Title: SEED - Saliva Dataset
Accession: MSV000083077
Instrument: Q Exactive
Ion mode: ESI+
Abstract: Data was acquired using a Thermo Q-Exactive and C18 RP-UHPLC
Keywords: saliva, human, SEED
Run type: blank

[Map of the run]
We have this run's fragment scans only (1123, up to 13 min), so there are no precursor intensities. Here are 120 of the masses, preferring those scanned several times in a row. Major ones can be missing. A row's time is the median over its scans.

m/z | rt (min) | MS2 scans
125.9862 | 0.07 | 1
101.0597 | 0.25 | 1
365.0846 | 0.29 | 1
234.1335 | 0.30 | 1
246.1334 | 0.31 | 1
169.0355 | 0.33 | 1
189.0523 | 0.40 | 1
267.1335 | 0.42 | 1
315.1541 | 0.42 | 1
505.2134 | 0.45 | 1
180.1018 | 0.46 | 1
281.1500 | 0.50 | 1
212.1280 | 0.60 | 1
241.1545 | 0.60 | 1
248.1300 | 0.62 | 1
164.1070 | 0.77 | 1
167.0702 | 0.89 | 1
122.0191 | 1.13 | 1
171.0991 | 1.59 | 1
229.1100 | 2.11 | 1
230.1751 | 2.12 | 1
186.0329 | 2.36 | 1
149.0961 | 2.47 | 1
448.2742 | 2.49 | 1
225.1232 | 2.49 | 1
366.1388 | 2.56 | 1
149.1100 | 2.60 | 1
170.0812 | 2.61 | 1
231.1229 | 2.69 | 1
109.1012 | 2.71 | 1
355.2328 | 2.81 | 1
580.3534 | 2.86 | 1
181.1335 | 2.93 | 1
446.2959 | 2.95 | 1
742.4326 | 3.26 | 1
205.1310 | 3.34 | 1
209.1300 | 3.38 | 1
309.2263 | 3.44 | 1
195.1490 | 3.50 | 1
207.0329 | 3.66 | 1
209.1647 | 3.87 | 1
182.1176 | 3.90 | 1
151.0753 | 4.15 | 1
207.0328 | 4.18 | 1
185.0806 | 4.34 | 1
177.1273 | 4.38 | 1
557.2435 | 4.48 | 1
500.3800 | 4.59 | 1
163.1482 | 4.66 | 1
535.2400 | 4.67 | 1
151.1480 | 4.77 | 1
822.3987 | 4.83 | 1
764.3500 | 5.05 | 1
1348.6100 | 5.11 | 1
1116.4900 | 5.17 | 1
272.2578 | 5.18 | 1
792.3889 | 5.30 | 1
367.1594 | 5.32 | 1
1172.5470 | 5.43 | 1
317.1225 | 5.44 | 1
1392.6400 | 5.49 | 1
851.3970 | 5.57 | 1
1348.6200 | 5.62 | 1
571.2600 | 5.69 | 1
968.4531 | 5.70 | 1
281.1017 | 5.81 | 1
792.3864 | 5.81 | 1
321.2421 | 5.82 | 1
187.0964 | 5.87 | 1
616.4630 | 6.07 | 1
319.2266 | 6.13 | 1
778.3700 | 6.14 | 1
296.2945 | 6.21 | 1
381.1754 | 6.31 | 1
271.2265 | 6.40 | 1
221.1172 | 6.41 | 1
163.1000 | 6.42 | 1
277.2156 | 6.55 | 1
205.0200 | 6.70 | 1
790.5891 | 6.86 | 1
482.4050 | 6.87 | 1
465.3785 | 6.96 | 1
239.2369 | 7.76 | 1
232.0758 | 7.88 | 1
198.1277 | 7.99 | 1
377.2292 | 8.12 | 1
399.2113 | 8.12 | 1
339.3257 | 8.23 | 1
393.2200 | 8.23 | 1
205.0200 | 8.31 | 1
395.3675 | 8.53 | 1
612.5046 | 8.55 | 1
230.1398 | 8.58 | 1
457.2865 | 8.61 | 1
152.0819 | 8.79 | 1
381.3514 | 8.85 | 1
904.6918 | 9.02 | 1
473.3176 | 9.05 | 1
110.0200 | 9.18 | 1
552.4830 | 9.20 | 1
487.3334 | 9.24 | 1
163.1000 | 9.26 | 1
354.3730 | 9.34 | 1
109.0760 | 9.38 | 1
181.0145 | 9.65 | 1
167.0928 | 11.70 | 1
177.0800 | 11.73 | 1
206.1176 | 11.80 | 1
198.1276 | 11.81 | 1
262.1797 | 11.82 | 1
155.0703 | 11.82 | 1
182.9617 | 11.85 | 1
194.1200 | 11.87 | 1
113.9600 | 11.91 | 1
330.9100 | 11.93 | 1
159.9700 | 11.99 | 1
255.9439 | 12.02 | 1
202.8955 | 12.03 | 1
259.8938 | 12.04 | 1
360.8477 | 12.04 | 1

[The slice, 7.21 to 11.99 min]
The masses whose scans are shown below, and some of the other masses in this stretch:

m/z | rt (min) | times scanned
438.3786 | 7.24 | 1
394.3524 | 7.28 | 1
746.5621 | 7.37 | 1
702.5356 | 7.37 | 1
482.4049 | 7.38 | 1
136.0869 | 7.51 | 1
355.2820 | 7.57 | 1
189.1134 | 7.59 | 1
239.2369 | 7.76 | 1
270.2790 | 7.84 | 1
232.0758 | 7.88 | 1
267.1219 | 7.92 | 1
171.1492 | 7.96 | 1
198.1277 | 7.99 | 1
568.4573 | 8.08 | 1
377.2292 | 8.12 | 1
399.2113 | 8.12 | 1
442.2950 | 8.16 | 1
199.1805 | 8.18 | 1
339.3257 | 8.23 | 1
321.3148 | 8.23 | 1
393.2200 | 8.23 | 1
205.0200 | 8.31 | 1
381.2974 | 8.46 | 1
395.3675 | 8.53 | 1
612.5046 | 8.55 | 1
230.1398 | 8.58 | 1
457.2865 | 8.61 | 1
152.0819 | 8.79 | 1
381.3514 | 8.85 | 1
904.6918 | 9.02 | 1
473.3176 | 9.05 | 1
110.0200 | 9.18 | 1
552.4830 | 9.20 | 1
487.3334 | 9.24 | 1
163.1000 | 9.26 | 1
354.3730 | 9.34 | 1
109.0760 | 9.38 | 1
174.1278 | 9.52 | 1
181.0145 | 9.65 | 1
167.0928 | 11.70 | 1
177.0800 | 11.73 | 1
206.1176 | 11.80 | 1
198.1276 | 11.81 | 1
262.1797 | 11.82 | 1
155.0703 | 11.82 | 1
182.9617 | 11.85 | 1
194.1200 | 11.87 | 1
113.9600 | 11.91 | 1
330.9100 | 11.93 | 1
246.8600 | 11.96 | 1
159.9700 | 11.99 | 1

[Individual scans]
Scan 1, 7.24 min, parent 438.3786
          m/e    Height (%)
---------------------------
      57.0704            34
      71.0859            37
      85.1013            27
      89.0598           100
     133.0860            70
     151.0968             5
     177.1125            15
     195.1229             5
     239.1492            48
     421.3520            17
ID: Likely formula C23H48O6 ([M+NH4]+, ion C23H52NO6+). (p = 0.99). Likely class: Organooxygen compounds.
Peak formulas, by exact mass:
- 57.0704 = C4H9+
- 71.0859 = C5H11+
- 85.1013 = C6H13+
- 151.0968 = C6H15O4+
- 195.1229 = C8H19O5+
- 239.1492 = C10H23O6+
- 421.3520 = C23H49O6+ (NH3 lost)

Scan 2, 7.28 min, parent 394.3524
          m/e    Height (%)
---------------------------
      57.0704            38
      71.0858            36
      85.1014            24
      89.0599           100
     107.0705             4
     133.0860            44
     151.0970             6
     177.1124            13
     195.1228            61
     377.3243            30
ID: Likely formula C21H44O5 ([M+NH4]+, ion C21H48NO5+). (p = 0.99). Likely class: Organooxygen compounds.
Peak formulas, by exact mass:
- 57.0704 = C4H9+
- 71.0858 = C5H11+
- 85.1014 = C6H13+
- 151.0970 = C6H15O4+
- 195.1228 = C8H19O5+

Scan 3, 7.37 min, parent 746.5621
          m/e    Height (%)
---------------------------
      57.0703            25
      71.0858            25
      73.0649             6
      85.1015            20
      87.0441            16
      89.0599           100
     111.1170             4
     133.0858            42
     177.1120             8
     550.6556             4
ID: Likely formula C37H76O13 ([M+NH4]+, ion C37H80NO13+). (p = 0.96). Likely class: Organooxygen compounds.
Peak formulas, by exact mass:
- 57.0703 = C4H9+
- 71.0858 = C5H11+
- 73.0649 = C4H9O+
- 85.1015 = C6H13+
- 87.0441 = C4H7O2+
- 89.0599 = C4H9O2+
- 111.1170 = C8H15+
- 133.0858 = C6H13O3+
- 177.1120 = C8H17O4+

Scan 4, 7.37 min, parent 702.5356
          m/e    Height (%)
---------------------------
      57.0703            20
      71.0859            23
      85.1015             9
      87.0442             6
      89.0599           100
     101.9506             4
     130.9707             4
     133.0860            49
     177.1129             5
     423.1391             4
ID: Likely formula C35H72O12 ([M+NH4]+, ion C35H76NO12+). (p = 0.93). Likely class: Organooxygen compounds.
Peak formulas, by exact mass:
- 57.0703 = C4H9+
- 71.0859 = C5H11+
- 85.1015 = C6H13+
- 87.0442 = C4H7O2+
- 89.0599 = C4H9O2+
- 133.0860 = C6H13O3+
- 177.1129 = C8H17O4+

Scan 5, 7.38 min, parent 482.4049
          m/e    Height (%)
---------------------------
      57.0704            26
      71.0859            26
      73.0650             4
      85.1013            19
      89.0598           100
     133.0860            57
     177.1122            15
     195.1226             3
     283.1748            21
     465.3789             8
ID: Likely formula C25H52O7 ([M+NH4]+, ion C25H56NO7+). (p = 1.00). Likely class: Organooxygen compounds.
Peak formulas, by exact mass:
- 57.0704 = C4H9+
- 71.0859 = C5H11+
- 73.0650 = C4H9O+
- 85.1013 = C6H13+
- 283.1748 = C12H27O7+
- 465.3789 = C25H53O7+ (NH3 lost)

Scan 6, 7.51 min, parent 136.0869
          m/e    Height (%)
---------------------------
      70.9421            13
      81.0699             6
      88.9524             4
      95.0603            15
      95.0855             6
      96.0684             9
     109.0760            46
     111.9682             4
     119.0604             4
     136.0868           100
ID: Ion formula C7H10N3+; adduct and structure open. (p = 1.00).
Peak formulas, by exact mass:
- 81.0699 = C6H9+ (CHN3 lost)
- 95.0603 = C5H7N2+ (C2H3N lost)
- 109.0760 = C6H9N2+ (HCN lost)
- 119.0604 = C7H7N2+ (NH3 lost)
- 136.0868 = C7H10N3+ precursor

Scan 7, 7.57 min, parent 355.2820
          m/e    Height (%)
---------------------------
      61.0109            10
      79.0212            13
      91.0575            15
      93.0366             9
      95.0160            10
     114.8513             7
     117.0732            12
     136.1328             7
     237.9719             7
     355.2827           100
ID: Ion formula C19H40NaO4+; adduct and structure open. This ion alone may not settle the call.

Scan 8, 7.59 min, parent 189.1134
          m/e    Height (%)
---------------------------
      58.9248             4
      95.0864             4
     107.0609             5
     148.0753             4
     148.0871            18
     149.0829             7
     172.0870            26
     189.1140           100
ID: Ion formula C10H13N4+; adduct and structure open. (p = 1.00).
Peak formulas, by exact mass:
- 95.0864 = C7H11+ (C3H2N4 lost)
- 107.0609 = C6H7N2+ (C4H6N2 lost)
- 148.0753 = C7H8N4+•
- 148.0871 = C8H10N3+ (C2H3N lost)
- 149.0829 = C7H9N4+ (C3H4 lost)
- 172.0870 = C10H10N3+ (NH3 lost)
- 189.1140 = C10H13N4+ precursor

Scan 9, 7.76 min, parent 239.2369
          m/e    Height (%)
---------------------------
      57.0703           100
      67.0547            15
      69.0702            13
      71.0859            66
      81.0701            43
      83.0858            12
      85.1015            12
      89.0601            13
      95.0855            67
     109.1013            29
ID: Ion formula C16H31O+; adduct and structure open. (p = 1.00). Likely class: Fatty Acyls.
Peak formulas, by exact mass:
- 57.0703 = C4H9+
- 67.0547 = C5H7+
- 69.0702 = C5H9+
- 71.0859 = C5H11+
- 81.0701 = C6H9+
- 83.0858 = C6H11+
- 85.1015 = C6H13+
- 95.0855 = C7H11+
- 109.1013 = C8H13+

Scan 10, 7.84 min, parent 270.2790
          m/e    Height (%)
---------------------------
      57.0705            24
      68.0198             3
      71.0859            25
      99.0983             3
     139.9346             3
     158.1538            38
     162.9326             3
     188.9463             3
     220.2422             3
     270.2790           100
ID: Likely formula C17H35NO ([M+H]+, ion C17H36NO+). (p = 0.96).
Peak formulas, by exact mass:
- 57.0705 = C4H9+
- 71.0859 = C5H11+
- 158.1538 = C9H20NO+
- 270.2790 = C17H36NO+ precursor
Possible structures for C17H35NO [M+H]+ (probability):
- 0.28 N,N-bis(2-ethylhexyl)formamide, CCCCC(CC)CN(C=O)CC(CC)CCCC
- 0.06 N,N-dioctylformamide, CCCCCCCCN(C=O)CCCCCCCC
- 0.04 N-octylnonanamide, CCCCCCCCNC(=O)CCCCCCCC
- 0.62 none of these

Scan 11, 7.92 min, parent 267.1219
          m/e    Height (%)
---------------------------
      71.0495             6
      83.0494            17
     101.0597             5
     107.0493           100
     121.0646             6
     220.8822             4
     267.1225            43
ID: Ion formula C14H19O5+; adduct and structure open. (p = 0.99).
Peak formulas, by exact mass:
- 71.0495 = C4H7O+
- 83.0494 = C5H7O+
- 101.0597 = C5H9O2+
- 107.0493 = C7H7O+
- 121.0646 = C8H9O+
- 267.1225 = C14H19O5+ precursor

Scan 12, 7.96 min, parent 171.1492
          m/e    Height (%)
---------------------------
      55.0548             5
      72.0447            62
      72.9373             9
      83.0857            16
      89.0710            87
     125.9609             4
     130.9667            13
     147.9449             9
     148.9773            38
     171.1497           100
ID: Likely formula C9H18N2O ([M+H]+, ion C9H19N2O+). (p = 0.97).
Peak formulas, by exact mass:
- 55.0548 = C4H7+
- 72.0447 = C3H6NO+ (C6H13N lost)
- 83.0857 = C6H11+ (C3H8N2O lost)
- 89.0710 = C3H9N2O+ (C6H10 lost)
- 171.1497 = C9H19N2O+ precursor
Possible structures for C9H18N2O [M+H]+ (probability):
- 0.46 3-Cyclohexyl-1,1-dimethylurea, CN(C)C(=O)NC1CCCCC1
- 0.54 none of these

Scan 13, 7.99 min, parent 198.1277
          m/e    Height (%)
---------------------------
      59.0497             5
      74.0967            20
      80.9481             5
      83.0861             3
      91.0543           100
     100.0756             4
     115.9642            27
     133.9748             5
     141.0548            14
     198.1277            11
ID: Ion formula C14H16N+; adduct and structure open. (p = 1.00). Likely class: Benzene and substituted derivatives.
Peak formulas, by exact mass:
- 91.0543 = C7H7+
- 198.1277 = C14H16N+ precursor

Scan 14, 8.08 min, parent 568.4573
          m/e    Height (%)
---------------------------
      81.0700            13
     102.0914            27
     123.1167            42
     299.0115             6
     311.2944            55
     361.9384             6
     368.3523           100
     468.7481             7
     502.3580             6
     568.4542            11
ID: Likely formula C33H61NO6 ([M+H]+, ion C33H62NO6+). (p = 0.96). Likely class: Fatty Acyls.
Peak formulas, by exact mass:
- 81.0700 = C6H9+
- 102.0914 = C5H12NO+
- 123.1167 = C9H15+
- 311.2944 = C20H39O2+
- 368.3523 = C23H46NO2+
- 568.4542 = C33H62NO6+ precursor
Possible structures for C33H61NO6 [M+H]+ (probability):
- 0.22 CCCCCCCCCCCCCCCCCC(=O)OCCN1C(C)(C)CC(OC(=O)CCC(=O)O)CC1(C)C (in silico)
- 0.78 none of these

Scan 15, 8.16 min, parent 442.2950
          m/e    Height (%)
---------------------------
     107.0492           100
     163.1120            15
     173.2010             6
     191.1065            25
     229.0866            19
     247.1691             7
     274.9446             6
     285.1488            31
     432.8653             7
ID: Likely formula C27H36O4 ([M+NH4]+, ion C27H40NO4+). (p = 0.95). Likely class: Benzene and substituted derivatives.
Peak formulas, by exact mass:
- 107.0492 = C7H7O+
- 163.1120 = C11H15O+
- 191.1065 = C12H15O2+
- 229.0866 = C14H13O3+
- 247.1691 = C16H23O2+
- 285.1488 = C18H21O3+

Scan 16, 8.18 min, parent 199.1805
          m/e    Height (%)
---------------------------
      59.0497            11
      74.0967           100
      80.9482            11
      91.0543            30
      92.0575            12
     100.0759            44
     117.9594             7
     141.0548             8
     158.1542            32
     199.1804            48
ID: Ion formula C11H23N2O+; adduct and structure open. (p = 0.96). Likely class: Organic carbonic acids and derivatives.
Peak formulas, by exact mass:
- 59.0497 = C3H7O+
- 74.0967 = C4H12N+
- 91.0543 = C7H7+
- 100.0759 = C5H10NO+ (C6H13N lost)
- 158.1542 = C9H20NO+ (C2H3N lost)
- 199.1804 = C11H23N2O+ precursor

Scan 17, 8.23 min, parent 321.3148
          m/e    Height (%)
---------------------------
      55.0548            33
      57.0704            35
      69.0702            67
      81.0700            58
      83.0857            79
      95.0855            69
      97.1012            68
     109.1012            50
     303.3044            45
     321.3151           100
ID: Ion formula C22H41O+; adduct and structure open. (p = 1.00). Likely class: Fatty Acyls.
Peak formulas, by exact mass:
- 55.0548 = C4H7+
- 57.0704 = C4H9+
- 69.0702 = C5H9+
- 81.0700 = C6H9+
- 83.0857 = C6H11+
- 95.0855 = C7H11+
- 97.1012 = C7H13+
- 109.1012 = C8H13+
- 303.3044 = C22H39+ (H2O lost)
- 321.3151 = C22H41O+ precursor

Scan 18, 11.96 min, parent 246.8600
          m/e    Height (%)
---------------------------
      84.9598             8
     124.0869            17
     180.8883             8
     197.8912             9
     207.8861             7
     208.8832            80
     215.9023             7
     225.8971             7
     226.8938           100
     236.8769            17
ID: Likely inorganic or metal-containing ion. (p = 0.80)

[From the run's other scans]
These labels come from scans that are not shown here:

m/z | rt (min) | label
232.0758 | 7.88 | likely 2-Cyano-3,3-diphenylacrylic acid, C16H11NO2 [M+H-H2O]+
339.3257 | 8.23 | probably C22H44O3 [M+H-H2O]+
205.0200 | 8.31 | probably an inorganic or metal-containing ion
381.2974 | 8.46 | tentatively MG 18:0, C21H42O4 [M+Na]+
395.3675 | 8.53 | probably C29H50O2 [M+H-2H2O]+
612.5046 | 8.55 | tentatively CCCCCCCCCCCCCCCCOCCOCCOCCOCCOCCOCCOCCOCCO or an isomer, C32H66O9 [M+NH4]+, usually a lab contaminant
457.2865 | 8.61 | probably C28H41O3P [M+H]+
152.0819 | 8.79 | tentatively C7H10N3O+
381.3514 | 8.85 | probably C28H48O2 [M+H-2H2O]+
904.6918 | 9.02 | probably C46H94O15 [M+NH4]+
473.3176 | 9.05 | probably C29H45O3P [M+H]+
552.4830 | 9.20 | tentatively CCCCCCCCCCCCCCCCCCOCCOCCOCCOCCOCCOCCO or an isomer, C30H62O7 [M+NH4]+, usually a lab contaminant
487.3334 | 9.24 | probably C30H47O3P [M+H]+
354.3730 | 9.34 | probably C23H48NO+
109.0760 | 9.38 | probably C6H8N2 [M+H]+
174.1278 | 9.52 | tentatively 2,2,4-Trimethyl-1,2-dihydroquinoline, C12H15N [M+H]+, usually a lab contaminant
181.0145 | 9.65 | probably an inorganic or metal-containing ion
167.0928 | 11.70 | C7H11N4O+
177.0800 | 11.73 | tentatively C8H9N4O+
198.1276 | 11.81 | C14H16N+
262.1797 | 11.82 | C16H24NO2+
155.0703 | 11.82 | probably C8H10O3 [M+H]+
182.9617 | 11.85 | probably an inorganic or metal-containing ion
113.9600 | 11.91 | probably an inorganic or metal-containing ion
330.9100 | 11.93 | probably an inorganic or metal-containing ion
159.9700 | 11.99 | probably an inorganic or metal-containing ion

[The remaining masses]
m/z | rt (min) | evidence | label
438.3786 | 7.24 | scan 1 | probably C23H48O6 [M+NH4]+, in a PEG-type series, so probably a contaminant
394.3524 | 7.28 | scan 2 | probably C21H44O5 [M+NH4]+, in a PEG-type series, so probably a contaminant
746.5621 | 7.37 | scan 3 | probably C37H76O13 [M+NH4]+
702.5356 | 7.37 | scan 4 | probably C35H72O12 [M+NH4]+
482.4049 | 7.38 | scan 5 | probably C25H52O7 [M+NH4]+, in a PEG-type series, so probably a contaminant
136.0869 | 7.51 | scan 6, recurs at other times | C7H10N3+ (perhaps background, or a peak's tail)
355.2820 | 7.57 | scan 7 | probably C19H40NaO4+
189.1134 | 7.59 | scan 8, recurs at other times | C10H13N4+ (perhaps background, or a peak's tail)
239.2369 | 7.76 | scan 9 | C16H31O+
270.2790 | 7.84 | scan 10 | probably C17H35NO [M+H]+
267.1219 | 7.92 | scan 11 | C14H19O5+
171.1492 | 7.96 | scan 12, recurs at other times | probably C9H18N2O [M+H]+ (perhaps background, or a peak's tail)
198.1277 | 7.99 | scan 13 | C14H16N+
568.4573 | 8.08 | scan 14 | probably C33H61NO6 [M+H]+
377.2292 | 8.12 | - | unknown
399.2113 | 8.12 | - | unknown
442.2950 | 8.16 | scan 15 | probably C27H36O4 [M+NH4]+
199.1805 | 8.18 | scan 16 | C11H23N2O+
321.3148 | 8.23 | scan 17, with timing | probably [M+H-2H2O]+ of the molecule that gives 339.3257 (C22H44O3)
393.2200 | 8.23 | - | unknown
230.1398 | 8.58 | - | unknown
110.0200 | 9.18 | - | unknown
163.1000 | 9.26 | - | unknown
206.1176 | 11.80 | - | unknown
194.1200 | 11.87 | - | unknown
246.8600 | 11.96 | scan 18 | probably an inorganic or metal-containing ion

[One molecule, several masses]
- At 8.23 min, 2 masses probably come from one molecule, C22H44O3: 339.3257 [M+H-H2O]+ and 321.3148 [M+H-2H2O]+.